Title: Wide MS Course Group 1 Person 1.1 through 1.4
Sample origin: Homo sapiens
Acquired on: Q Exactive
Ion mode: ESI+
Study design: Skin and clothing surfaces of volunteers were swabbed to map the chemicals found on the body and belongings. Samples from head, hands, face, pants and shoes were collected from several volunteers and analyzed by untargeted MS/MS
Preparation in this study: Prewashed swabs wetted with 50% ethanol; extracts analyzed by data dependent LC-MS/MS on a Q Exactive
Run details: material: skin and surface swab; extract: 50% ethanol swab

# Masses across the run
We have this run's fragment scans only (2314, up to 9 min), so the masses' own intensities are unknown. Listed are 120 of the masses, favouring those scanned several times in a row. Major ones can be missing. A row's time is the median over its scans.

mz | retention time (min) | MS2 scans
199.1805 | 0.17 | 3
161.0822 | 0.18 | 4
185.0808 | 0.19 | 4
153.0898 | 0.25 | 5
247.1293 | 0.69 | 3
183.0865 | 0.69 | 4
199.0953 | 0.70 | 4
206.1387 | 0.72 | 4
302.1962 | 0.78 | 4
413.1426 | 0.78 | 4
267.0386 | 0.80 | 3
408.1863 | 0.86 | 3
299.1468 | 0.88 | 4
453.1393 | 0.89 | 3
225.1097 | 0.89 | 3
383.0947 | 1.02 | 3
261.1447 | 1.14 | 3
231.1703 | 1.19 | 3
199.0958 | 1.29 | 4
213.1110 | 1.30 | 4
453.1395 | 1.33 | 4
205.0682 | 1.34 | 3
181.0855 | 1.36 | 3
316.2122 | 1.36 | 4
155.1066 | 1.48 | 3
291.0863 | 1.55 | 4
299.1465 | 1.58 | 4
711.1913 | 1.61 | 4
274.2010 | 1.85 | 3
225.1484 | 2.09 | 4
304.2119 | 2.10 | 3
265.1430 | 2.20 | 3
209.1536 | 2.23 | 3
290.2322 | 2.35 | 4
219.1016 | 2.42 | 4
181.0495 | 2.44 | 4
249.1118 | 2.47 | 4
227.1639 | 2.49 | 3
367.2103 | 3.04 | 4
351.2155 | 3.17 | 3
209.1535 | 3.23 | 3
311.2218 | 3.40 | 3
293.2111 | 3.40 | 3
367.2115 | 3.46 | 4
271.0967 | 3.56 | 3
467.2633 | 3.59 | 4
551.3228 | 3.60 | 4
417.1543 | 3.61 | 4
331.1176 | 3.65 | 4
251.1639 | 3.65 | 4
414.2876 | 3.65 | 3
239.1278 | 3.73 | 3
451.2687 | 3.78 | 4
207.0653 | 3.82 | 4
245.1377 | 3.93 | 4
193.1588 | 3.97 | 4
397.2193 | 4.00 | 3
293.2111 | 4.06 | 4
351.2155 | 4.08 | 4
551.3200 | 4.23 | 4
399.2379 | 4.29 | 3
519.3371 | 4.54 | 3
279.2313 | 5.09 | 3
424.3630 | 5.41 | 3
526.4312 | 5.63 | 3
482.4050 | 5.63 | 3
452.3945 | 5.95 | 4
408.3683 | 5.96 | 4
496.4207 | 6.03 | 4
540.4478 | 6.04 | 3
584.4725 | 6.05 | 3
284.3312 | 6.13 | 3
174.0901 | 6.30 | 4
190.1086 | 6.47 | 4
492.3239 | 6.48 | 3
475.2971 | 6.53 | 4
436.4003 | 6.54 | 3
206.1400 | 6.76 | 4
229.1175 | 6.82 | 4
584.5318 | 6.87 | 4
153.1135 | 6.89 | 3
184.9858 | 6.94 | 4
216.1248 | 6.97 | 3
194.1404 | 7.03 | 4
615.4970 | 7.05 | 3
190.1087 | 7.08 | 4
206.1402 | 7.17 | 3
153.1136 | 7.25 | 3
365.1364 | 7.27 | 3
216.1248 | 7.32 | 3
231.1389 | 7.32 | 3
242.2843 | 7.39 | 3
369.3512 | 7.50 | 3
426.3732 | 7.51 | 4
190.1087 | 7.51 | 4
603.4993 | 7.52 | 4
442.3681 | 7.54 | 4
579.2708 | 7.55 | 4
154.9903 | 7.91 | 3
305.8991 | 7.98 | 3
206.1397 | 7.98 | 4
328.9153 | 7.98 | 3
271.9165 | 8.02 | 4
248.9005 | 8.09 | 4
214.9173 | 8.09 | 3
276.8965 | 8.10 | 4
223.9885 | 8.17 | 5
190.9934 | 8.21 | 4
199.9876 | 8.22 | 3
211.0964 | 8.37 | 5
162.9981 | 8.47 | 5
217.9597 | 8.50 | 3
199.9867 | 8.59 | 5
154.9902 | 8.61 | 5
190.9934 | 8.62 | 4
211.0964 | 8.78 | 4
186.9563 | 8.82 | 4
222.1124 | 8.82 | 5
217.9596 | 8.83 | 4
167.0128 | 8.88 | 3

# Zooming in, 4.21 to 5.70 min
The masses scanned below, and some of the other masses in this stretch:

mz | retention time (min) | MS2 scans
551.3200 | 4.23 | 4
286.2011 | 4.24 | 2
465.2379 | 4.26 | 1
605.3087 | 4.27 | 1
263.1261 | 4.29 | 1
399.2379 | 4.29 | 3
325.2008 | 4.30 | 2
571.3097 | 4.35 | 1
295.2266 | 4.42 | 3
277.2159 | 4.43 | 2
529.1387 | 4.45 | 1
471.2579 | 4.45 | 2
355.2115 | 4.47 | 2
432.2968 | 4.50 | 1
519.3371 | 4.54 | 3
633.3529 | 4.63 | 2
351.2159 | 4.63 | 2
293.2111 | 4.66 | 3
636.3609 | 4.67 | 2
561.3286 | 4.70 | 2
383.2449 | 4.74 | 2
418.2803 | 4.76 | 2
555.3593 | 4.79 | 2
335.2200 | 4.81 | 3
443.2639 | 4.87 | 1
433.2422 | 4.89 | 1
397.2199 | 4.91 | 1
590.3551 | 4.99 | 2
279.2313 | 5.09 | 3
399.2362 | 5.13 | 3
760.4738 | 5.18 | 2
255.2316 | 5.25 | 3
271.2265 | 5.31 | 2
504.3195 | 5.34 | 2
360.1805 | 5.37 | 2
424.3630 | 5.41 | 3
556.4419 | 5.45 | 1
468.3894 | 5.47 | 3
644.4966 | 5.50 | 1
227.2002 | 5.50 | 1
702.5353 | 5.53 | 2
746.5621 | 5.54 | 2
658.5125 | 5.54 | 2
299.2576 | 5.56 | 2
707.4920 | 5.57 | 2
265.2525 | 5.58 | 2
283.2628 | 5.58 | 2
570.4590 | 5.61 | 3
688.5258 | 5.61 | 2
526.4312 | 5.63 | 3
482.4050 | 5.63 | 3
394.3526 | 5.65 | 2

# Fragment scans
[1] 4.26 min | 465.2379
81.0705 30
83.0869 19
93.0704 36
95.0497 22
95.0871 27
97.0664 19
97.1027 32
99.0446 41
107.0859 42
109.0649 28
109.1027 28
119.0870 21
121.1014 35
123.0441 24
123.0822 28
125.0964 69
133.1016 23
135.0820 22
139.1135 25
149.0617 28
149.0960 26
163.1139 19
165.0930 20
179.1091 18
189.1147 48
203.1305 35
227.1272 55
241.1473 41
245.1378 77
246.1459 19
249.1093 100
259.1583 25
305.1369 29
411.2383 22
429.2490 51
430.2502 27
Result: By mass alone: 149.0960 C10H13O+, 133.1016 C10H13+, 125.0964 C8H13O+, 123.0441 C7H7O2+, 121.1014 C9H13+, 109.0649 C7H9O+, 107.0859 C8H11+, 99.0446 C5H7O2+, 95.0497 C6H7O+, 93.0704 C7H9+, 81.0705 C6H9+. No confident formula. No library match.

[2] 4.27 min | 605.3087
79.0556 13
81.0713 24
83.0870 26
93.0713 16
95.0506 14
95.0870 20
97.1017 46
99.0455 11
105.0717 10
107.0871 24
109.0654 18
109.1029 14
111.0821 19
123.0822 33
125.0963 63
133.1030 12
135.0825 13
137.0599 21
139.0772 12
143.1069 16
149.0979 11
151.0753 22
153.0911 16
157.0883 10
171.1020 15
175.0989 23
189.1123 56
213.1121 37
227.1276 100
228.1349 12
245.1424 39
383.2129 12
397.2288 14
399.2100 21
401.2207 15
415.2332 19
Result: By mass alone: 171.1020 C9H15O3+, 143.1069 C8H15O2+, 125.0963 C8H13O+, 109.0654 C7H9O+, 97.1017 C7H13+. No confident formula. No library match.

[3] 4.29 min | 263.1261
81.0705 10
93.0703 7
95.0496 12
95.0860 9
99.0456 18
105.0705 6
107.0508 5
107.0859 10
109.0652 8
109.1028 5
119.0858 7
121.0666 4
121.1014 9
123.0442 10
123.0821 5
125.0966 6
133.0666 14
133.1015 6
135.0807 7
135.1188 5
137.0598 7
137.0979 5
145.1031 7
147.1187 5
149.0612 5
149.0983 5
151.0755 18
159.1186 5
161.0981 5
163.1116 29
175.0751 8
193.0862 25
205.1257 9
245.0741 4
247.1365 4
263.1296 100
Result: By mass alone: 135.0807 C9H11O+, 133.1015 C10H13+, 125.0966 C8H13O+, 123.0442 C7H7O2+, 121.1014 C9H13+, 119.0858 C9H11+, 109.0652 C7H9O+, 107.0859 C8H11+, 105.0705 C8H9+, 95.0860 C7H11+, 95.0496 C6H7O+, 93.0703 C7H9+, 81.0705 C6H9+. No confident formula. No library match.

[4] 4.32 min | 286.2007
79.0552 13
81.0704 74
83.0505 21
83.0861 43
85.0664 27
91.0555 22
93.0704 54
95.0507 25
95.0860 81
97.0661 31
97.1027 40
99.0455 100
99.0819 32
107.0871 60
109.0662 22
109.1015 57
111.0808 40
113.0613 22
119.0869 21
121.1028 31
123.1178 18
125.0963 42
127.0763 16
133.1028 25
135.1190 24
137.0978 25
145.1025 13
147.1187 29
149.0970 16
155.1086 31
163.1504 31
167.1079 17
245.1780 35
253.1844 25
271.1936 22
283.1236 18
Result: Ion formula C15H28NO4+; adduct and structure open. This scan alone may not settle the call.

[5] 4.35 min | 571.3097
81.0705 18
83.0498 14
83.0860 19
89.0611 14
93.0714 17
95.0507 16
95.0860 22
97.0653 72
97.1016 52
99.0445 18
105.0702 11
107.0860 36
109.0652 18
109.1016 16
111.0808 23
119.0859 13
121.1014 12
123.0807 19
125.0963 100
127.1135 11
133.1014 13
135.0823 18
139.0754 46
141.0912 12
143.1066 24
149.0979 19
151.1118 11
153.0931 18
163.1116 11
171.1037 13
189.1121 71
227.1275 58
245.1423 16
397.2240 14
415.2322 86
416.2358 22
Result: By mass alone: 151.1118 C10H15O+, 143.1066 C8H15O2+, 141.0912 C8H13O2+, 133.1014 C10H13+, 125.0963 C8H13O+, 123.0807 C8H11O+, 121.1014 C9H13+, 119.0859 C9H11+, 111.0808 C7H11O+, 109.1016 C8H13+, 109.0652 C7H9O+, 107.0860 C8H11+, 105.0702 C8H9+, 99.0445 C5H7O2+, 97.1016 C7H13+, 97.0653 C6H9O+, 95.0860 C7H11+, 83.0860 C6H11+, 83.0498 C5H7O+, 81.0705 C6H9+. No confident formula. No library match.

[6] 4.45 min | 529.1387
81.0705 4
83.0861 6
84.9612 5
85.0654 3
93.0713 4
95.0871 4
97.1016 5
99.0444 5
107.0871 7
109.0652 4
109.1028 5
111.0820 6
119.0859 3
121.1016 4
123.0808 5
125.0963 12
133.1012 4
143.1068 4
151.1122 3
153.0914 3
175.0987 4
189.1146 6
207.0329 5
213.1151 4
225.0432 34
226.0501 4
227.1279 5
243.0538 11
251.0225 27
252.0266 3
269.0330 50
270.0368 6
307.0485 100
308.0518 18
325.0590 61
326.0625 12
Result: By mass alone: 125.0963 C8H13O+, 123.0808 C8H11O+, 83.0861 C6H11+. No confident formula. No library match.

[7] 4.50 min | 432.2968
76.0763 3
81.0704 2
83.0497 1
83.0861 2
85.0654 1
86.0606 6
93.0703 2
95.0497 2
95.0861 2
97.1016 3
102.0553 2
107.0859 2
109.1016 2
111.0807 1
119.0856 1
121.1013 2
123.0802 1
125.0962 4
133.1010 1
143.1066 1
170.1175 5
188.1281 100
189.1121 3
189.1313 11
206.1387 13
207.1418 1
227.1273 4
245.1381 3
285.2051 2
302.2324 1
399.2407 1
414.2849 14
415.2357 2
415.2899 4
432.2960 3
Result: Candidate ion formulas, none certain: C22H42NO7+ 0.72. If right, neutral C22H41NO7, [M+H]+. Assuming C22H42NO7+: assigned product ions: 414.2849 C22H40NO6+, 227.1273 C12H19O4+, 206.1387 C9H20NO4+, 188.1281 C9H18NO3+, 170.1175 C9H16NO2+, 125.0962 C8H13O+, 86.0606 C4H8NO+. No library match.

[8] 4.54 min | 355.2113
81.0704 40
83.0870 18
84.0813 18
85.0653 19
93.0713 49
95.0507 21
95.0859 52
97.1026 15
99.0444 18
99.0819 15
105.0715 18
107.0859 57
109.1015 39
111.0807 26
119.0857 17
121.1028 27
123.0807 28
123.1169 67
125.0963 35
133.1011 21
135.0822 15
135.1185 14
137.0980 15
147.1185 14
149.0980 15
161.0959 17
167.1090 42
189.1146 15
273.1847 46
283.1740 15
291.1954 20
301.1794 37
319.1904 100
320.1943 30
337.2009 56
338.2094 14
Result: Precursor loses H2O to 337.2009, 2 H2O to 319.1904, 3 H2O to 301.1794, CH2O2 + H2O to 291.1954. By mass alone: 133.1011 C10H13+, 125.0963 C8H13O+, 123.1169 C9H15+, 123.0807 C8H11O+, 119.0857 C9H11+, 111.0807 C7H11O+, 109.1015 C8H13+, 107.0859 C8H11+, 99.0444 C5H7O2+, 95.0859 C7H11+, 85.0653 C5H9O+, 84.0813 C5H10N+, 81.0704 C6H9+. No confident formula. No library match.

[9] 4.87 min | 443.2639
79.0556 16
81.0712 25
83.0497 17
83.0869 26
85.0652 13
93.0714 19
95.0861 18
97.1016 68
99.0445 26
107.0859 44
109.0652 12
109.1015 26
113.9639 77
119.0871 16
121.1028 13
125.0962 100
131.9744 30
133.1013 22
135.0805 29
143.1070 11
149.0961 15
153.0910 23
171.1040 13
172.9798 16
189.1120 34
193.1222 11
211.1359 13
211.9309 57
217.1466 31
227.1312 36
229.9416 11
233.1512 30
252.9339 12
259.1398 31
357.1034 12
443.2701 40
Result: Best ion formula, uncertain: C23H39O8+.

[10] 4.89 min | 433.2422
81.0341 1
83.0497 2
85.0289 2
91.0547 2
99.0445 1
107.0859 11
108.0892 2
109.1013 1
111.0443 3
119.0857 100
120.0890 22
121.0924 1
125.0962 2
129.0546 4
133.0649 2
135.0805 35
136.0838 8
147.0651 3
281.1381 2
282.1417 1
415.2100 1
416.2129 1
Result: By mass alone: 135.0805 C9H11O+, 119.0857 C9H11+, 107.0859 C8H11+. Candidate ion formulas, none certain: C20H34N4NaO5+ 0.10. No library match.

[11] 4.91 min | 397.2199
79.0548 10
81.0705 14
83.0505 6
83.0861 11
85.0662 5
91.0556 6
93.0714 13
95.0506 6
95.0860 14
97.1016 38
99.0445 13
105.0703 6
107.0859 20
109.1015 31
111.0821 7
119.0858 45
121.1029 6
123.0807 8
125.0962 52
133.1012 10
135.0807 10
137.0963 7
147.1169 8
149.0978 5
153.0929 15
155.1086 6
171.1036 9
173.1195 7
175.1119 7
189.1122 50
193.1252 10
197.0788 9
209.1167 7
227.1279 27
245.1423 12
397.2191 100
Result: By mass alone: 147.1169 C11H15+, 137.0963 C9H13O+, 135.0807 C9H11O+, 133.1012 C10H13+, 125.0962 C8H13O+, 123.0807 C8H11O+, 119.0858 C9H11+, 109.1015 C8H13+, 107.0859 C8H11+, 105.0703 C8H9+, 99.0445 C5H7O2+, 97.1016 C7H13+, 95.0860 C7H11+, 83.0861 C6H11+, 81.0705 C6H9+, 79.0548 C6H7+. Candidate ion formulas, none certain: C19H34NaO7+ 0.16. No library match.

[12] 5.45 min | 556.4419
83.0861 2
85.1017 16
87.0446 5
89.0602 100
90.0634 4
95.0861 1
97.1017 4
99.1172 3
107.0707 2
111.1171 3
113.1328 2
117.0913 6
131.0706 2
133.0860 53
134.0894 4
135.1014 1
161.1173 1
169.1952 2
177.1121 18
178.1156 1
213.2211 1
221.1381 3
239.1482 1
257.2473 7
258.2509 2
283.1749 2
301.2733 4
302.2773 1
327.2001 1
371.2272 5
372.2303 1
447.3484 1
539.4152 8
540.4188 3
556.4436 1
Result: Ion formula C28H62NO9+; adduct and structure open.
Assigned peaks:
  85.1017 C6H13+
  87.0446 C4H7O2+
  89.0602 C4H9O2+
  97.1017 C7H13+
  117.0913 C6H13O2+
  133.0860 C6H13O3+
  177.1121 C8H17O4+
  257.2473 C16H33O2+
  371.2272 C16H35O9+
  539.4152 C28H59O9+ loss of NH3
  556.4436 C28H62NO9+ precursor

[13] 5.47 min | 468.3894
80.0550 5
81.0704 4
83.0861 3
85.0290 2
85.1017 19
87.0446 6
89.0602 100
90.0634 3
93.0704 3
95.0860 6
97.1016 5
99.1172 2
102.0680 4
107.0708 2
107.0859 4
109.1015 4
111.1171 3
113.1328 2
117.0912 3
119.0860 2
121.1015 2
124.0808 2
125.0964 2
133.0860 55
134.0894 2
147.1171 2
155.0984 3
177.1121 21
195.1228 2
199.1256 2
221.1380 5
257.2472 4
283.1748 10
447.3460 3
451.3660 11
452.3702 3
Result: Ion C24H54NO7+, likely [M+NH4]+ of C24H50O7; structure open.
Ranked candidates for C24H50O7 [M+NH4]+:
  Hexaethylene glycol monododecyl ether, CCCCCCCCCCCCOCCOCCOCCOCCOCCOCCO (38%)
  CCCCCCCCCCC(C)OCCOCCOCCOCCOCCOCCO (in silico) (5%)
  other (57%)
Assigned peaks:
  85.1017 C6H13+
  87.0446 C4H7O2+
  95.0860 C7H11+
  97.1016 C7H13+
  107.0859 C8H11+
  109.1015 C8H13+
  257.2472 C16H33O2+
  283.1748 C12H27O7+

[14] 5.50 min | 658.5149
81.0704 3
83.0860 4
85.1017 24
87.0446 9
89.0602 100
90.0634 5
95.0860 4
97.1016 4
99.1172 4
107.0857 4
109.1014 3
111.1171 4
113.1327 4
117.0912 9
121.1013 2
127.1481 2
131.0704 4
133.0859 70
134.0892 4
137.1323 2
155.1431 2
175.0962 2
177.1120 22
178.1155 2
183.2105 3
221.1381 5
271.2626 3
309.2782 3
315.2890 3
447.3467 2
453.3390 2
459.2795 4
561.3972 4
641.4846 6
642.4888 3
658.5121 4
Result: By mass alone: 133.0859 C6H13O3+, 117.0912 C6H13O2+, 89.0602 C4H9O2+, 87.0446 C4H7O2+, 85.1017 C6H13+. No confident formula. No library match.

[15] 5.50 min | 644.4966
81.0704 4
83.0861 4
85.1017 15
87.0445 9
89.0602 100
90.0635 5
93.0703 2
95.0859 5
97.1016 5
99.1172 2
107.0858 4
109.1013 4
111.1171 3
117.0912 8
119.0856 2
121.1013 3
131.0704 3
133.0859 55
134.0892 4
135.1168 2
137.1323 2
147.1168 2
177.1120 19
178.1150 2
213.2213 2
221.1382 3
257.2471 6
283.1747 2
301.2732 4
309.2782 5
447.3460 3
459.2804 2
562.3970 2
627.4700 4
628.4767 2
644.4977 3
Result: Ion formula C32H70NO11+; adduct and structure open.
Assigned peaks:
  85.1017 C6H13+
  87.0445 C4H7O2+
  89.0602 C4H9O2+
  95.0859 C7H11+
  97.1016 C7H13+
  109.1013 C8H13+
  117.0912 C6H13O2+
  133.0859 C6H13O3+
  177.1120 C8H17O4+
  257.2471 C16H33O2+
  301.2732 C18H37O3+
  309.2782 C20H37O2+
  627.4700 C32H67O11+ loss of NH3
  644.4977 C32H70NO11+ precursor

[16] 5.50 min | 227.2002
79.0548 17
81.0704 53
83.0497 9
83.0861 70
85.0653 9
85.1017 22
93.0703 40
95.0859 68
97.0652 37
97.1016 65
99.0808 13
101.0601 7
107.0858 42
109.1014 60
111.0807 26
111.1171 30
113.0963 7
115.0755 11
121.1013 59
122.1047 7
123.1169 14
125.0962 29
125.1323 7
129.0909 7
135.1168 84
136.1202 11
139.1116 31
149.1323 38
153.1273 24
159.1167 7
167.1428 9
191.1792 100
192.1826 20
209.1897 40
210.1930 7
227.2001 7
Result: Ion C14H27O2+, likely [M+H]+ of C14H26O2; structure open.
Ranked candidates:
  delta-Tetradecalactone, CCCCCCCCCC1CCCC(=O)O1 as [M+H]+ (25%)
  gamma-Tetradecalactone, CCCCCCCCCCC1CCC(=O)O1 as [M+H]+ (7%)
  hydroxytetradecanoate, CCCCCCCCCCCC(O)CC(=O)O as [M+H-H2O]+ (6%)
  other (62%)
Assigned peaks:
  79.0548 C6H7+
  81.0704 C6H9+
  83.0497 C5H7O+
  83.0861 C6H11+
  85.0653 C5H9O+
  85.1017 C6H13+
  93.0703 C7H9+
  95.0859 C7H11+
  97.0652 C6H9O+
  97.1016 C7H13+
  99.0808 C6H11O+
  101.0601 C5H9O2+
  107.0858 C8H11+
  109.1014 C8H13+
  111.0807 C7H11O+
  111.1171 C8H15+
  113.0963 C7H13O+
  115.0755 C6H11O2+
  121.1013 C9H13+
  123.1169 C9H15+
  125.0962 C8H13O+
  125.1323 C9H17+
  129.0909 C7H13O2+ loss of C7H14
  139.1116 C9H15O+ loss of C5H12O
  149.1323 C11H17+
  153.1273 C10H17O+ loss of C4H10O
  167.1428 C11H19O+ loss of C3H8O
  191.1792 C14H23+ loss of 2 H2O
  209.1897 C14H25O+ loss of H2O
  227.2001 C14H27O2+ precursor

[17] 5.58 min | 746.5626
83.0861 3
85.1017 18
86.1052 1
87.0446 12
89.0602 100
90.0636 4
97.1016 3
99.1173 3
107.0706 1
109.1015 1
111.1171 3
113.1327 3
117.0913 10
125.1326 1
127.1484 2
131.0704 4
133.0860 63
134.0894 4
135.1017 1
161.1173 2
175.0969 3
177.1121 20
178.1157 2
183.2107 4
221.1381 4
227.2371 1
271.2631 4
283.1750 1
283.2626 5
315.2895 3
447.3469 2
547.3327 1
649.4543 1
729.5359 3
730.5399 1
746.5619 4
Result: Tentatively CCCCCCCCCCCCCOCCOCCOCCOCCOCCOCCOCCOCCOCCOCCOCCOCCO or a related isomer (C37H76O13, [M+NH4]+).
Ranked candidates for C37H76O13 [M+NH4]+:
  CCCCCCCCCCCCCOCCOCCOCCOCCOCCOCCOCCOCCOCCOCCOCCOCCO (37%)
  CC(C)CCCCCCCCCCOCCOCCOCCOCCOCCOCCOCCOCCOCCOCCOCCOCCO (4%)
  other (59%)
Assigned peaks:
  85.1017 C6H13+
  87.0446 C4H7O2+
  89.0602 C4H9O2+
  117.0913 C6H13O2+
  133.0860 C6H13O3+
  177.1121 C8H17O4+
  283.2626 C18H35O2+
  746.5619 C37H80NO13+ precursor

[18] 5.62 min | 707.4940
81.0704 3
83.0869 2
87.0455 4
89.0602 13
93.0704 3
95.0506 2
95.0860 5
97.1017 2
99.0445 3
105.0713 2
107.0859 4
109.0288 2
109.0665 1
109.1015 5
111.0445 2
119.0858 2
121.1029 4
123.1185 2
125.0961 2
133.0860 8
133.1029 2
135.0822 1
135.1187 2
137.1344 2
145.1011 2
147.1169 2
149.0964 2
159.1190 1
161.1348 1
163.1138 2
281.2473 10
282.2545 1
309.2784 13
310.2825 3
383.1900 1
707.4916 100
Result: Best ion formula, uncertain: C35H72NaO12+. This ion alone may not settle the call.
Assigned peaks:
  81.0704 C6H9+
  89.0602 C4H9O2+
  93.0704 C7H9+
  95.0860 C7H11+
  97.1017 C7H13+
  99.0445 C5H7O2+
  107.0859 C8H11+
  109.0288 C6H5O2+
  109.1015 C8H13+
  111.0445 C6H7O2+
  119.0858 C9H11+
  125.0961 C8H13O+
  133.0860 C6H13O3+
  145.1011 C11H13+
  147.1169 C11H15+
  149.0964 C10H13O+
  281.2473 C18H33O2+
  309.2784 C20H37O2+
  707.4916 C35H72NaO12+ precursor

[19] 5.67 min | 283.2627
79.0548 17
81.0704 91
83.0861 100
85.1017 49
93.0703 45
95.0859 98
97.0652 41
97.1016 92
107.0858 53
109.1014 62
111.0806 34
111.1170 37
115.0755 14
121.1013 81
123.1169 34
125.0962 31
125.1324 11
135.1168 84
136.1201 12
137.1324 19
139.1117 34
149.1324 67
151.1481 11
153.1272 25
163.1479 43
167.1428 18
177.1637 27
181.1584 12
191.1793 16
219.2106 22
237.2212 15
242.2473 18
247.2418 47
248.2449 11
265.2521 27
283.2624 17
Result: [M+H]+ of C18H34O2. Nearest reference: FA 18:1; the fit is partial.
Assigned peaks:
  79.0548 C6H7+
  81.0704 C6H9+
  83.0861 C6H11+
  85.1017 C6H13+
  93.0703 C7H9+
  95.0859 C7H11+
  97.0652 C6H9O+
  97.1016 C7H13+
  107.0858 C8H11+
  109.1014 C8H13+
  111.0806 C7H11O+
  111.1170 C8H15+
  121.1013 C9H13+
  123.1169 C9H15+
  125.0962 C8H13O+
  135.1168 C10H15+
  137.1324 C10H17+
  139.1117 C9H15O+
  149.1324 C11H17+
  151.1481 C11H19+
  167.1428 C11H19O+
  219.2106 C16H27+
  247.2418 C18H31+ loss of 2 H2O
  265.2521 C18H33O+ loss of H2O
  283.2624 C18H35O2+ precursor

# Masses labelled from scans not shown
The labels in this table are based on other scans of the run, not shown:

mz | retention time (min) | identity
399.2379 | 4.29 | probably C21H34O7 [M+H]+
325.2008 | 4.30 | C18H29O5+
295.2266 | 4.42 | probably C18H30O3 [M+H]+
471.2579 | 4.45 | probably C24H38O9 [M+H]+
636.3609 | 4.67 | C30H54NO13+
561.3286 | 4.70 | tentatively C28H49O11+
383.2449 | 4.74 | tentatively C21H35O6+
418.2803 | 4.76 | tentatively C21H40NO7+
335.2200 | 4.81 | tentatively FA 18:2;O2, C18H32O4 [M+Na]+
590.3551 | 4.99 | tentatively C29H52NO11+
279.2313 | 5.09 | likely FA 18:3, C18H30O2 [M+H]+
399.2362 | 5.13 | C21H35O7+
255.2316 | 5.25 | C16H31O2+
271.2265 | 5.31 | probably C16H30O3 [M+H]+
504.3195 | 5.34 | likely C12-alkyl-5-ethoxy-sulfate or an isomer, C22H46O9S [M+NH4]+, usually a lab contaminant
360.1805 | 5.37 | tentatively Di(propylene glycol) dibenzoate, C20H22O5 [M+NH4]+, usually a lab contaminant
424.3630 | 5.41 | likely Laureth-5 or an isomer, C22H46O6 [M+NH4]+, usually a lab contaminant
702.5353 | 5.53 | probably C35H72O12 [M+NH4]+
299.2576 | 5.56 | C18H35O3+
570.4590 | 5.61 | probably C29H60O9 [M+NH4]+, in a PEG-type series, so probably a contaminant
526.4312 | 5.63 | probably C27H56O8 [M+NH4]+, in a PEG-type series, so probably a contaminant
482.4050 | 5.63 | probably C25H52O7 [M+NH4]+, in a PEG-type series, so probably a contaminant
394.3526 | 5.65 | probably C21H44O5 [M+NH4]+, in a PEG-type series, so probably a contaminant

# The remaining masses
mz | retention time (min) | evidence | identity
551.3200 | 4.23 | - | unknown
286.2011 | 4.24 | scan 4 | probably C15H28NO4+
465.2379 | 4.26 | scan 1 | unknown
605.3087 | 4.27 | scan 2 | unknown
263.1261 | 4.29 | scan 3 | unknown
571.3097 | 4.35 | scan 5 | unknown
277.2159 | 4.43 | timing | probably [M+H-H2O]+ of the molecule that gives 295.2266 (C18H30O3)
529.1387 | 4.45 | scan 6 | unknown
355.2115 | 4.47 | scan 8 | unknown
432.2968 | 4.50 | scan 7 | unknown
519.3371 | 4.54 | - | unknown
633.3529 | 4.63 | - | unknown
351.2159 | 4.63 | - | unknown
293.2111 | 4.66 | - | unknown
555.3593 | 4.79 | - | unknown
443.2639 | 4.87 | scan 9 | tentatively C23H39O8+
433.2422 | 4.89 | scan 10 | unknown
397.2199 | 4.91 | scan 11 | unknown
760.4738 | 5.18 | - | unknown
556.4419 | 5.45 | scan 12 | C28H62NO9+, in a PEG-type series, so probably a contaminant
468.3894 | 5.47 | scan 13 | probably C24H50O7 [M+NH4]+, in a PEG-type series, so probably a contaminant
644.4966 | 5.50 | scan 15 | C32H70NO11+
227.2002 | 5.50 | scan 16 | probably C14H26O2 [M+H]+
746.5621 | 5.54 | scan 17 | tentatively CCCCCCCCCCCCCOCCOCCOCCOCCOCCOCCOCCOCCOCCOCCOCCOCCO or an isomer, C37H76O13 [M+NH4]+, usually a lab contaminant
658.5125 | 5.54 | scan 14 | unknown
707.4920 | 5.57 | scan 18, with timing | probably [M+Na]+ of the molecule that gives 702.5353 (C35H72O12)
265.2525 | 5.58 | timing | probably [M+H-H2O]+ of the molecule that gives 283.2628 (tentatively FA 18:1 or an isomer)
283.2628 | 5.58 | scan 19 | tentatively FA 18:1 or an isomer, C18H34O2 [M+H]+
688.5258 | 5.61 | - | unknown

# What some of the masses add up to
- At 4.42 min, 2 masses probably come from one molecule, C18H30O3: 295.2266 [M+H]+ and 277.2159 [M+H-H2O]+.
- At 5.53 min, 2 masses probably come from one molecule, C35H72O12: 702.5353 [M+NH4]+ and 707.4920 [M+Na]+.
- At 5.58 min, 2 masses probably come from one molecule, tentatively FA 18:1 or an isomer (C18H34O2): 283.2628 [M+H]+ and 265.2525 [M+H-H2O]+.